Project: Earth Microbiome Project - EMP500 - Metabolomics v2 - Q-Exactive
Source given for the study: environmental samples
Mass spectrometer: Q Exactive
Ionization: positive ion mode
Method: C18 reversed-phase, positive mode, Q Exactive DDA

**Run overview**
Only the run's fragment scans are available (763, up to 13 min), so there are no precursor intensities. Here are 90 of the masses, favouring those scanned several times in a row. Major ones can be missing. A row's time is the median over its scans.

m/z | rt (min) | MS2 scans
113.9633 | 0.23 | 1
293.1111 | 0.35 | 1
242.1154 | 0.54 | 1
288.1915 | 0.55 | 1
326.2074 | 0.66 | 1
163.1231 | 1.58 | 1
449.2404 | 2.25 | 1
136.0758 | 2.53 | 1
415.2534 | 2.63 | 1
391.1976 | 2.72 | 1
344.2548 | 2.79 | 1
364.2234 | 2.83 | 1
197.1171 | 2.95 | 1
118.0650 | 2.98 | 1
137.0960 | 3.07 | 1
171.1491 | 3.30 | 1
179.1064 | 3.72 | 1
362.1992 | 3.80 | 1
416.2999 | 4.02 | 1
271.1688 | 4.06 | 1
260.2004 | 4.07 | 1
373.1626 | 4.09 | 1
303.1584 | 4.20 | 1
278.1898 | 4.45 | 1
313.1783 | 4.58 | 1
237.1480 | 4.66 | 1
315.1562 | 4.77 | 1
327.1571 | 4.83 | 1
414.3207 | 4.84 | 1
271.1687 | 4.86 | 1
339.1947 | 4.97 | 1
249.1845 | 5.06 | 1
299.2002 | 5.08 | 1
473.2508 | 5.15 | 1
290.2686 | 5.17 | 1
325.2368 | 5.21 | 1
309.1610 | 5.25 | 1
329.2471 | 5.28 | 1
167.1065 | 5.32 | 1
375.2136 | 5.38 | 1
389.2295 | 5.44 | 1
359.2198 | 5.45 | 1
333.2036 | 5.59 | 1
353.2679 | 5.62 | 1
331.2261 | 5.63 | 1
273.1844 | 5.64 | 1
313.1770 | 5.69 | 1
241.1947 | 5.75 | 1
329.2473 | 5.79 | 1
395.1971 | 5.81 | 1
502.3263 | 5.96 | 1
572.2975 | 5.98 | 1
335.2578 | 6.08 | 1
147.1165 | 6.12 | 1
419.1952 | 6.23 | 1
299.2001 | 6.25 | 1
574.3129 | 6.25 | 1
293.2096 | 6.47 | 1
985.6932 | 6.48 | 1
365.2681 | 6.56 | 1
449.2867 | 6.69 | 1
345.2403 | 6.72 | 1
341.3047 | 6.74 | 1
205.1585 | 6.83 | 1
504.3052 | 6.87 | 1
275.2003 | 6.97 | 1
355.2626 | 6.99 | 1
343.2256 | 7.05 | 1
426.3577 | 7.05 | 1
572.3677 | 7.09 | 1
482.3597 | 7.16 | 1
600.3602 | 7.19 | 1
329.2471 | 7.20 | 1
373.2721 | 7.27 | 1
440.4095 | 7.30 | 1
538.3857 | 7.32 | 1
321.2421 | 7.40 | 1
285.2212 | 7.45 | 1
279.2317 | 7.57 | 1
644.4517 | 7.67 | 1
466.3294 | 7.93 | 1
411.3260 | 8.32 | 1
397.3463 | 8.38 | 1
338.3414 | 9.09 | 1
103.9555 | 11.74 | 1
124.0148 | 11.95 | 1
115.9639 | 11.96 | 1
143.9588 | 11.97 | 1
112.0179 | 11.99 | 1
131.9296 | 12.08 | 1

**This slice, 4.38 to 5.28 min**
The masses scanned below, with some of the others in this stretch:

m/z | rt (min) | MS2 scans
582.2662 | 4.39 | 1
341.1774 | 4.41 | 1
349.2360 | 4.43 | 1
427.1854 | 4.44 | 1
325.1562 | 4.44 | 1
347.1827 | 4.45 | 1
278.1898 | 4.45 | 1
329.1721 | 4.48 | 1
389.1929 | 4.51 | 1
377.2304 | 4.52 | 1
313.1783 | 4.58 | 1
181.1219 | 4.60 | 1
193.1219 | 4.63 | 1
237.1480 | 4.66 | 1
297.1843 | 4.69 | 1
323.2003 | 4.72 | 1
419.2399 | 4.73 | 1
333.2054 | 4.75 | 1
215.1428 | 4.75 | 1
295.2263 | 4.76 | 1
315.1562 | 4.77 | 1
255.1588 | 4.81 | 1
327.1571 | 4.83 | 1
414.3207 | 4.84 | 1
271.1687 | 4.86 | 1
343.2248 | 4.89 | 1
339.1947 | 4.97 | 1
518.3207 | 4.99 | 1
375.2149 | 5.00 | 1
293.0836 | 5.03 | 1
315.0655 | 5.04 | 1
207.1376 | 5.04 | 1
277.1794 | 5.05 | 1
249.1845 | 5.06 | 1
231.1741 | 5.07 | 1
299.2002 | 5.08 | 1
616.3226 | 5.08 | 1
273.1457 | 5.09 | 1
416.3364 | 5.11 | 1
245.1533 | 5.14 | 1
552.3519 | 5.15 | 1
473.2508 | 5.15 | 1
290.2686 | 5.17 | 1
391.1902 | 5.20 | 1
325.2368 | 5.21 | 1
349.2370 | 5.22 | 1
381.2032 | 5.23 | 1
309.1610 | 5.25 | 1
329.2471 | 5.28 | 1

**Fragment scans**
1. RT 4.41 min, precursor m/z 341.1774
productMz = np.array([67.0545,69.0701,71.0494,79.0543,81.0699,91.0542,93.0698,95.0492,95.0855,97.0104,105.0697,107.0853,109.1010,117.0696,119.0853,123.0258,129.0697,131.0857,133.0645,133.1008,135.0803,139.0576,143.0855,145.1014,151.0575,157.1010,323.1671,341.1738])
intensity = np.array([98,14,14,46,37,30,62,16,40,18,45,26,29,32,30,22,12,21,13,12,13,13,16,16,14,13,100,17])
Best ion formula, uncertain: C18H29O4S+.
Peaks: 67.0545: C5H7+; 69.0701: C5H9+; 71.0494: C4H7O+; 79.0543: C6H7+; 81.0699: C6H9+; 91.0542: C7H7+; 93.0698: C7H9+; 95.0492: C6H7O+; 95.0855: C7H11+; 97.0104: C5H5S+; 105.0697: C8H9+; 107.0853: C8H11+; 109.1010: C8H13+; 117.0696: C9H9+; 119.0853: C9H11+; 123.0258: C7H7S+; 129.0697: C10H9+; 131.0857: C10H11+; 133.0645: C9H9O+; 133.1008: C10H13+; 135.0803: C9H11O+; 139.0576: C8H11S+; 143.0855: C11H11+; 145.1014: C11H13+; 151.0575: C9H11S+; 157.1010: C12H13+; 323.1671: C18H27O3S+ (loss of H2O); 341.1738: C18H29O4S+ precursor

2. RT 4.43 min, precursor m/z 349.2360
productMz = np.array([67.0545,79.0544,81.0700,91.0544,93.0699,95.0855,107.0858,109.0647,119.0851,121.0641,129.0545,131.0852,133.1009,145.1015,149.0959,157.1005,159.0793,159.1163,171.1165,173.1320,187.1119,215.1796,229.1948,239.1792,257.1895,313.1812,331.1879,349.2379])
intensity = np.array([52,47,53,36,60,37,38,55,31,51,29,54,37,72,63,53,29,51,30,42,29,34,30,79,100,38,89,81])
Best ion formula, uncertain: C21H33O4+.
Peaks: 67.0545: C5H7+; 79.0544: C6H7+; 81.0700: C6H9+; 91.0544: C7H7+; 93.0699: C7H9+; 95.0855: C7H11+; 107.0858: C8H11+; 109.0647: C7H9O+; 119.0851: C9H11+; 121.0641: C8H9O+; 129.0545: C6H9O3+; 131.0852: C10H11+; 133.1009: C10H13+; 145.1015: C11H13+; 149.0959: C10H13O+; 157.1005: C12H13+; 159.0793: C11H11O+; 159.1163: C12H15+; 171.1165: C13H15+; 173.1320: C13H17+; 187.1119: C13H15O+; 215.1796: C16H23+; 229.1948: C17H25+; 239.1792: C18H23+; 257.1895: C18H25O+ (loss of C3H8O3); 349.2379: C21H33O4+ precursor

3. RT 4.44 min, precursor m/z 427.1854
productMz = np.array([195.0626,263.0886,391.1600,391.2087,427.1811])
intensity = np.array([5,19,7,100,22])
Best ion formula, uncertain: C20H33ClNaO6+. Another ion of the same compound would help confirm this.
Peaks: 195.0626: C8H12NaO4+; 263.0886: C12H16NaO5+; 391.2087: C20H32NaO6+ (loss of HCl); 427.1811: C20H33ClNaO6+ precursor

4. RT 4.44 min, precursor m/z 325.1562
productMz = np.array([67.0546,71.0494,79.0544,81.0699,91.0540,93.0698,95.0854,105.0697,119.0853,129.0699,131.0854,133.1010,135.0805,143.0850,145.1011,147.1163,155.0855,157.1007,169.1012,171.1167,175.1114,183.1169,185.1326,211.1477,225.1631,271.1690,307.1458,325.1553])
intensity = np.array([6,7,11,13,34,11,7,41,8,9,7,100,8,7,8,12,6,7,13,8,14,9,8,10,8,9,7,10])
Likely formula C19H20N2O3 ([M+H]+, ion C19H21N2O3+).
Peaks: 67.0546: C5H7+; 71.0494: C4H7O+; 79.0544: C6H7+; 81.0699: C6H9+; 91.0540: C7H7+; 93.0698: C7H9+; 95.0854: C7H11+; 105.0697: C8H9+; 119.0853: C9H11+; 129.0699: C10H9+; 131.0854: C10H11+; 133.1010: C10H13+; 135.0805: C9H11O+; 143.0850: C11H11+; 145.1011: C11H13+; 147.1163: C11H15+; 155.0855: C12H11+; 157.1007: C12H13+; 169.1012: C13H13+; 171.1167: C13H15+; 175.1114: C12H15O+; 183.1169: C14H15+; 185.1326: C14H17+; 211.1477: C16H19+; 225.1631: C17H21+ (loss of C2N2O3); 325.1553: C19H21N2O3+ precursor

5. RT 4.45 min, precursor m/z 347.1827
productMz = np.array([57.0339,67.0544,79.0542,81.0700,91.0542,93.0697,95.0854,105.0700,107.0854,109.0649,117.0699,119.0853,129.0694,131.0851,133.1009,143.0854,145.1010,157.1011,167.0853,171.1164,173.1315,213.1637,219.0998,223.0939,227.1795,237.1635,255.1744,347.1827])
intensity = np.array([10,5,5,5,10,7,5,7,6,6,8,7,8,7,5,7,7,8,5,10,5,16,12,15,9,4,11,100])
Likely formula C18H28O5 ([M+Na]+, ion C18H28NaO5+).
Peaks: 57.0339: C3H5O+; 67.0544: C5H7+; 79.0542: C6H7+; 81.0700: C6H9+; 91.0542: C7H7+; 93.0697: C7H9+; 95.0854: C7H11+; 105.0700: C8H9+; 107.0854: C8H11+; 109.0649: C7H9O+; 117.0699: C9H9+; 119.0853: C9H11+; 129.0694: C10H9+; 131.0851: C10H11+; 133.1009: C10H13+; 143.0854: C11H11+; 145.1010: C11H13+; 157.1011: C12H13+; 167.0853: C13H11+; 171.1164: C13H15+; 173.1315: C13H17+; 213.1637: C16H21+; 219.0998: C11H16NaO3+; 223.0939: C10H16NaO4+; 227.1795: C17H23+; 255.1744: C18H23O+; 347.1827: C18H28NaO5+ precursor

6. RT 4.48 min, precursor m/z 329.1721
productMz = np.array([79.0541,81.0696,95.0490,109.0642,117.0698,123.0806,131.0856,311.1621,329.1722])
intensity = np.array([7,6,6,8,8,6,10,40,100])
Best ion formula, uncertain: C18H26NaO4+.
Peaks: 79.0541: C6H7+; 81.0696: C6H9+; 95.0490: C6H7O+; 109.0642: C7H9O+; 117.0698: C9H9+; 123.0806: C8H11O+; 131.0856: C10H11+; 311.1621: C18H24NaO3+ (loss of H2O); 329.1722: C18H26NaO4+ precursor

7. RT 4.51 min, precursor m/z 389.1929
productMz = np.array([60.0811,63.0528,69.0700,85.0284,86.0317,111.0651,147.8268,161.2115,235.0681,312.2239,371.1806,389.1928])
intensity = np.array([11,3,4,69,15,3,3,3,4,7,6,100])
Best ion formula, uncertain: C20H30NaO6+. A better scan would help confirm this.
Peaks: 69.0700: C5H9+; 85.0284: C4H5O2+; 389.1928: C20H30NaO6+ precursor

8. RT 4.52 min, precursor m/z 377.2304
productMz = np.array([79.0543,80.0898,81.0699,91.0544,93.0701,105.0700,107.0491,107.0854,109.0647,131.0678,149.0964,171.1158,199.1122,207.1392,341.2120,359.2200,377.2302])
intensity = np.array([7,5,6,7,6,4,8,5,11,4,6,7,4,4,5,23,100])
Best ion formula, uncertain: C22H33O5+. A better scan would help confirm this.
Peaks: 79.0543: C6H7+; 81.0699: C6H9+; 91.0544: C7H7+; 93.0701: C7H9+; 105.0700: C8H9+; 107.0491: C7H7O+; 107.0854: C8H11+; 109.0647: C7H9O+; 149.0964: C10H13O+; 171.1158: C13H15+; 199.1122: C14H15O+; 341.2120: C22H29O3+ (loss of 2 H2O); 359.2200: C22H31O4+ (loss of H2O); 377.2302: C22H33O5+ precursor

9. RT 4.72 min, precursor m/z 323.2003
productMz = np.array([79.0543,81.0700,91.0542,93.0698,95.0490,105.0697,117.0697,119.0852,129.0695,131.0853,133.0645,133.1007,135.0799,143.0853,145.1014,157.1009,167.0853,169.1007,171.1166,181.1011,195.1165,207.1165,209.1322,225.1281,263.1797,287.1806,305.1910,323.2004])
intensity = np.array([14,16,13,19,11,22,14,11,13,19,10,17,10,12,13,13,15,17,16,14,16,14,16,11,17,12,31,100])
Composition C22H27O2+; not identified further.
Peaks: 79.0543: C6H7+; 81.0700: C6H9+; 91.0542: C7H7+; 93.0698: C7H9+; 95.0490: C6H7O+; 105.0697: C8H9+; 117.0697: C9H9+; 119.0852: C9H11+; 129.0695: C10H9+; 131.0853: C10H11+; 133.0645: C9H9O+; 133.1007: C10H13+; 135.0799: C9H11O+; 143.0853: C11H11+; 145.1014: C11H13+; 157.1009: C12H13+; 167.0853: C13H11+; 169.1007: C13H13+; 171.1166: C13H15+; 181.1011: C14H13+; 195.1165: C15H15+; 207.1165: C16H15+; 209.1322: C16H17+; 225.1281: C16H17O+ (loss of C6H10O); 263.1797: C20H23+ (loss of C2H4O2); 323.2004: C22H27O2+ precursor

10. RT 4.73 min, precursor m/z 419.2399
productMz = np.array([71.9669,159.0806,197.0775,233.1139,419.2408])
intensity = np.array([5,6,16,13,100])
Best ion formula, uncertain: C22H36NaO6+.
Peaks: 159.0806: C11H11O+; 197.0775: C8H14NaO4+; 233.1139: C12H18NaO3+; 419.2408: C22H36NaO6+ precursor

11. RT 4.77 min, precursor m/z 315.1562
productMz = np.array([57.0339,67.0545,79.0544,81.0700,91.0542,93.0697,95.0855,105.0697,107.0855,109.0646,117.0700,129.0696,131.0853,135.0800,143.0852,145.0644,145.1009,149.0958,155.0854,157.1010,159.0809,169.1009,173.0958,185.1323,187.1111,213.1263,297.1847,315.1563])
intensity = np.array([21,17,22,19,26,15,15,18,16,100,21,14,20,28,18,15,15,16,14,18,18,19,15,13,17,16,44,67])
Best ion formula, uncertain: C17H24NaO4+. A better scan would help confirm this.
Peaks: 57.0339: C3H5O+; 67.0545: C5H7+; 79.0544: C6H7+; 81.0700: C6H9+; 91.0542: C7H7+; 93.0697: C7H9+; 95.0855: C7H11+; 105.0697: C8H9+; 107.0855: C8H11+; 109.0646: C7H9O+; 117.0700: C9H9+; 129.0696: C10H9+; 131.0853: C10H11+; 135.0800: C9H11O+; 143.0852: C11H11+; 145.0644: C10H9O+; 145.1009: C11H13+; 149.0958: C10H13O+; 155.0854: C12H11+; 157.1010: C12H13+; 159.0809: C11H11O+; 169.1009: C13H13+; 173.0958: C12H13O+; 185.1323: C14H17+; 187.1111: C13H15O+; 213.1263: C15H17O+; 315.1563: C17H24NaO4+ precursor
Ranked candidates for C17H24O4 [M+Na]+: isotrichodermin, CC(=O)OC1CC2(C)C3(C)CCC(C)=CC3OC1C21CO1 (14%); CC(=O)OC1CC2C(C)CCC3C(C)C(=O)OC23C=C1C (4%); none of these (82%)

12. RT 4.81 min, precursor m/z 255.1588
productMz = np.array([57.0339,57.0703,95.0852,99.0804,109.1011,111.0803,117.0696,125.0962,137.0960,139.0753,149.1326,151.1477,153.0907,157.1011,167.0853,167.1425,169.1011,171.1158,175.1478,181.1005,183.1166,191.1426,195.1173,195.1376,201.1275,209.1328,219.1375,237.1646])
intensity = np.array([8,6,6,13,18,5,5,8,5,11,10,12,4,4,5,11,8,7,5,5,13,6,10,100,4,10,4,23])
Likely formula C14H22O4 ([M+H]+, ion C14H23O4+).
Peaks: 57.0339: C3H5O+; 57.0703: C4H9+; 95.0852: C7H11+; 99.0804: C6H11O+; 109.1011: C8H13+; 111.0803: C7H11O+; 117.0696: C9H9+; 125.0962: C8H13O+; 137.0960: C9H13O+; 139.0753: C8H11O2+; 149.1326: C11H17+; 151.1477: C11H19+; 153.0907: C9H13O2+; 157.1011: C12H13+; 167.0853: C13H11+; 167.1425: C11H19O+ (loss of C3H4O3); 169.1011: C13H13+; 171.1158: C13H15+; 175.1478: C13H19+ (loss of CH4O4); 183.1166: C14H15+; 191.1426: C13H19O+ (loss of CH2O2 + H2O); 195.1376: C12H19O2+ (loss of C2H4O2); 201.1275: C14H17O+ (loss of 3 H2O); 219.1375: C14H19O2+ (loss of 2 H2O)

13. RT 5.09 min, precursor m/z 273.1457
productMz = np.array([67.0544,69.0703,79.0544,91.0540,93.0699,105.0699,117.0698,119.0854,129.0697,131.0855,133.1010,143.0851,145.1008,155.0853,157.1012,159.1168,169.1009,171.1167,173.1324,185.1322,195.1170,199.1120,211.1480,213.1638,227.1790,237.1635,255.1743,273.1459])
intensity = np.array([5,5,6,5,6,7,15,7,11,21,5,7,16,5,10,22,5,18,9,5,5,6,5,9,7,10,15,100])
Likely formula C15H22O3 ([M+Na]+, ion C15H22NaO3+).
Peaks: 67.0544: C5H7+; 69.0703: C5H9+; 79.0544: C6H7+; 91.0540: C7H7+; 93.0699: C7H9+; 105.0699: C8H9+; 117.0698: C9H9+; 119.0854: C9H11+; 129.0697: C10H9+; 131.0855: C10H11+; 133.1010: C10H13+; 143.0851: C11H11+; 145.1008: C11H13+; 155.0853: C12H11+; 157.1012: C12H13+; 159.1168: C12H15+; 169.1009: C13H13+; 171.1167: C13H15+; 173.1324: C13H17+; 185.1322: C14H17+; 195.1170: C15H15+; 199.1120: C14H15O+; 273.1459: C15H22NaO3+ precursor

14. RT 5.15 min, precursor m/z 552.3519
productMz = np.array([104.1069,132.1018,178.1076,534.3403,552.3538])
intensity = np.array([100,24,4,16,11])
Formula only (level 4): ion C30H50NO8+; adduct uncertain.
Peaks: 104.1069: C5H14NO+; 132.1018: C6H14NO2+; 178.1076: C7H16NO4+; 534.3403: C30H48NO7+ (loss of H2O); 552.3538: C30H50NO8+ precursor

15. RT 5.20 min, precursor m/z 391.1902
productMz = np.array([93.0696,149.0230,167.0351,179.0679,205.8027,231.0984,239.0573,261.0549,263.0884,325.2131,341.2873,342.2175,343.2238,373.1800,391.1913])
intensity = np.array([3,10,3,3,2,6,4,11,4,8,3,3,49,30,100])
Best ion formula, uncertain: C20H32NaO4S+. Another ion of the same compound would help confirm this.
Peaks: 93.0696: C7H9+; 149.0230: C8H5O3+; 179.0679: C8H12NaO3+; 231.0984: C12H16NaO3+; 261.0549: C12H14NaO3S+; 325.2131: C20H30NaO2+ (loss of H2O2S); 343.2238: C20H32NaO3+ (loss of OS); 373.1800: C20H30NaO3S+ (loss of H2O); 391.1913: C20H32NaO4S+ precursor

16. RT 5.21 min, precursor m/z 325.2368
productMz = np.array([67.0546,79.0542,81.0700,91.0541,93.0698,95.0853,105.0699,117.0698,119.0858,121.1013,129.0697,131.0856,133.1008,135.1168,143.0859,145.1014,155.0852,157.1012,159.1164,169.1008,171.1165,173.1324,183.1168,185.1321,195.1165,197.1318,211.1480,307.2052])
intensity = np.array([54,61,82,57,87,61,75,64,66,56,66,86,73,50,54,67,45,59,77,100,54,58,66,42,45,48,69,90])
Best ion formula, uncertain: C19H33O4+.
Peaks: 67.0546: C5H7+; 79.0542: C6H7+; 81.0700: C6H9+; 91.0541: C7H7+; 93.0698: C7H9+; 95.0853: C7H11+; 105.0699: C8H9+; 117.0698: C9H9+; 119.0858: C9H11+; 121.1013: C9H13+; 129.0697: C10H9+; 131.0856: C10H11+; 133.1008: C10H13+; 135.1168: C10H15+; 143.0859: C11H11+; 145.1014: C11H13+; 155.0852: C12H11+; 157.1012: C12H13+; 159.1164: C12H15+; 169.1008: C13H13+; 171.1165: C13H15+; 173.1324: C13H17+; 211.1480: C16H19+

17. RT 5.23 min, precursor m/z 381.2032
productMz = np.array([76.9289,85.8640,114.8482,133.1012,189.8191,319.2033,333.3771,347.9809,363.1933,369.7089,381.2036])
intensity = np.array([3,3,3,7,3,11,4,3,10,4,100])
Likely formula C22H30O4 ([M+Na]+, ion C22H30NaO4+).
Peaks: 133.1012: C10H13+; 319.2033: C21H28NaO+ (loss of CH2O3); 363.1933: C22H28NaO3+ (loss of H2O); 381.2036: C22H30NaO4+ precursor
Ranked candidates for C22H30O4 [M+Na]+: Cannabidiolic acid, C=C(C)C1CCC(C)=CC1c1c(O)cc(CCCCC)c(C(=O)O)c1O (48%); none of these (52%)

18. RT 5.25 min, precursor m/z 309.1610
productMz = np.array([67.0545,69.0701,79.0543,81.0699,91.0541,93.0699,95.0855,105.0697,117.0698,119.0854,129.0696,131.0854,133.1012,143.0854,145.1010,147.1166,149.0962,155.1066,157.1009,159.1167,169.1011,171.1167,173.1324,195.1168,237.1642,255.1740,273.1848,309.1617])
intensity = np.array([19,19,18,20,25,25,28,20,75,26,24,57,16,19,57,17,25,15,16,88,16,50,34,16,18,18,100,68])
Best ion formula, uncertain: C18H26ClO2+.
Peaks: 67.0545: C5H7+; 69.0701: C5H9+; 79.0543: C6H7+; 81.0699: C6H9+; 91.0541: C7H7+; 93.0699: C7H9+; 95.0855: C7H11+; 105.0697: C8H9+; 117.0698: C9H9+; 119.0854: C9H11+; 129.0696: C10H9+; 131.0854: C10H11+; 133.1012: C10H13+; 143.0854: C11H11+; 145.1010: C11H13+; 147.1166: C11H15+; 149.0962: C10H13O+; 155.1066: C9H15O2+; 157.1009: C12H13+; 159.1167: C12H15+; 169.1011: C13H13+; 171.1167: C13H15+; 173.1324: C13H17+; 195.1168: C15H15+; 237.1642: C18H21+; 255.1740: C18H23O+; 273.1848: C18H25O2+ (loss of HCl); 309.1617: C18H26ClO2+ precursor

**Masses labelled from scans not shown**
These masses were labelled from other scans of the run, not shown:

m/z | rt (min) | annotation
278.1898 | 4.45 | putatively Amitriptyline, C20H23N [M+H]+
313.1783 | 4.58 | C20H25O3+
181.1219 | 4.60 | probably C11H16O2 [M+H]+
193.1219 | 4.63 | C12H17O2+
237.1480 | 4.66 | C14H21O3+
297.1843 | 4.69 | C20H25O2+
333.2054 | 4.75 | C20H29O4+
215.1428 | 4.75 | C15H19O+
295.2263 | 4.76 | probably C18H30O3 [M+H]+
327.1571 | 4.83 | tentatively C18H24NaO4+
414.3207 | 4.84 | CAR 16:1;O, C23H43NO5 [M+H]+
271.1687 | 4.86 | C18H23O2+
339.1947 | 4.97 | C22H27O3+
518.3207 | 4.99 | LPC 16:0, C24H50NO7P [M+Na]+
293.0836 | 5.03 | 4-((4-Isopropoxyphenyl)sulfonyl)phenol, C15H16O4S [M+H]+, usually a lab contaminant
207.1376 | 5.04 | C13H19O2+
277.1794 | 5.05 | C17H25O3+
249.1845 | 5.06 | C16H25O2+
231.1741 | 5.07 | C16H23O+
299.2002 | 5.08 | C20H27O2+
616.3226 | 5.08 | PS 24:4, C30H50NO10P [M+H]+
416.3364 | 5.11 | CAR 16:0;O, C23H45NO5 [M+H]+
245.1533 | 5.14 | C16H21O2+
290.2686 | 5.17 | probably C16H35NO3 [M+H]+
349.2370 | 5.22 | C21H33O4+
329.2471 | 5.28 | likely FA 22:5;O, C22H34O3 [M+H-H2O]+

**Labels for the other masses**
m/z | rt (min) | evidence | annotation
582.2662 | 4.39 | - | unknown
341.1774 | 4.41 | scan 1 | tentatively C18H29O4S+
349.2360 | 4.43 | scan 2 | tentatively C21H33O4+
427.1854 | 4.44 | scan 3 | tentatively C20H33ClNaO6+
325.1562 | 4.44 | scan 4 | probably C19H20N2O3 [M+H]+
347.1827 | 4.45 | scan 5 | probably C18H28O5 [M+Na]+
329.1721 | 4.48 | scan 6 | tentatively C18H26NaO4+
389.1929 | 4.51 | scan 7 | tentatively C20H30NaO6+
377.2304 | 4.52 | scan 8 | tentatively C22H33O5+
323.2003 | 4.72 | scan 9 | C22H27O2+
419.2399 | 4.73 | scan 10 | tentatively C22H36NaO6+
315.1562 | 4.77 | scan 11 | tentatively C17H24NaO4+
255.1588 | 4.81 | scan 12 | probably C14H22O4 [M+H]+
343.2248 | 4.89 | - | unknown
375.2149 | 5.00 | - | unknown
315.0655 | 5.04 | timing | probably [M+Na]+ of the molecule that gives 293.0836 (4-((4-Isopropoxyphenyl)sulfonyl)phenol), usually a lab contaminant
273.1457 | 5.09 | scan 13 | probably C15H22O3 [M+Na]+
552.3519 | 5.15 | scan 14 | C30H50NO8+
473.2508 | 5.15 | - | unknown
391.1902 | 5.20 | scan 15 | tentatively C20H32NaO4S+
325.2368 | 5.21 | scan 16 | tentatively C19H33O4+
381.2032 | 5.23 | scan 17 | probably C22H30O4 [M+Na]+
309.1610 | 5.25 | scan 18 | tentatively C18H26ClO2+

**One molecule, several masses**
- At 5.03 min, 2 masses probably come from one molecule, 4-((4-Isopropoxyphenyl)sulfonyl)phenol (C15H16O4S), usually a lab contaminant: 293.0836 [M+H]+ and 315.0655 [M+Na]+.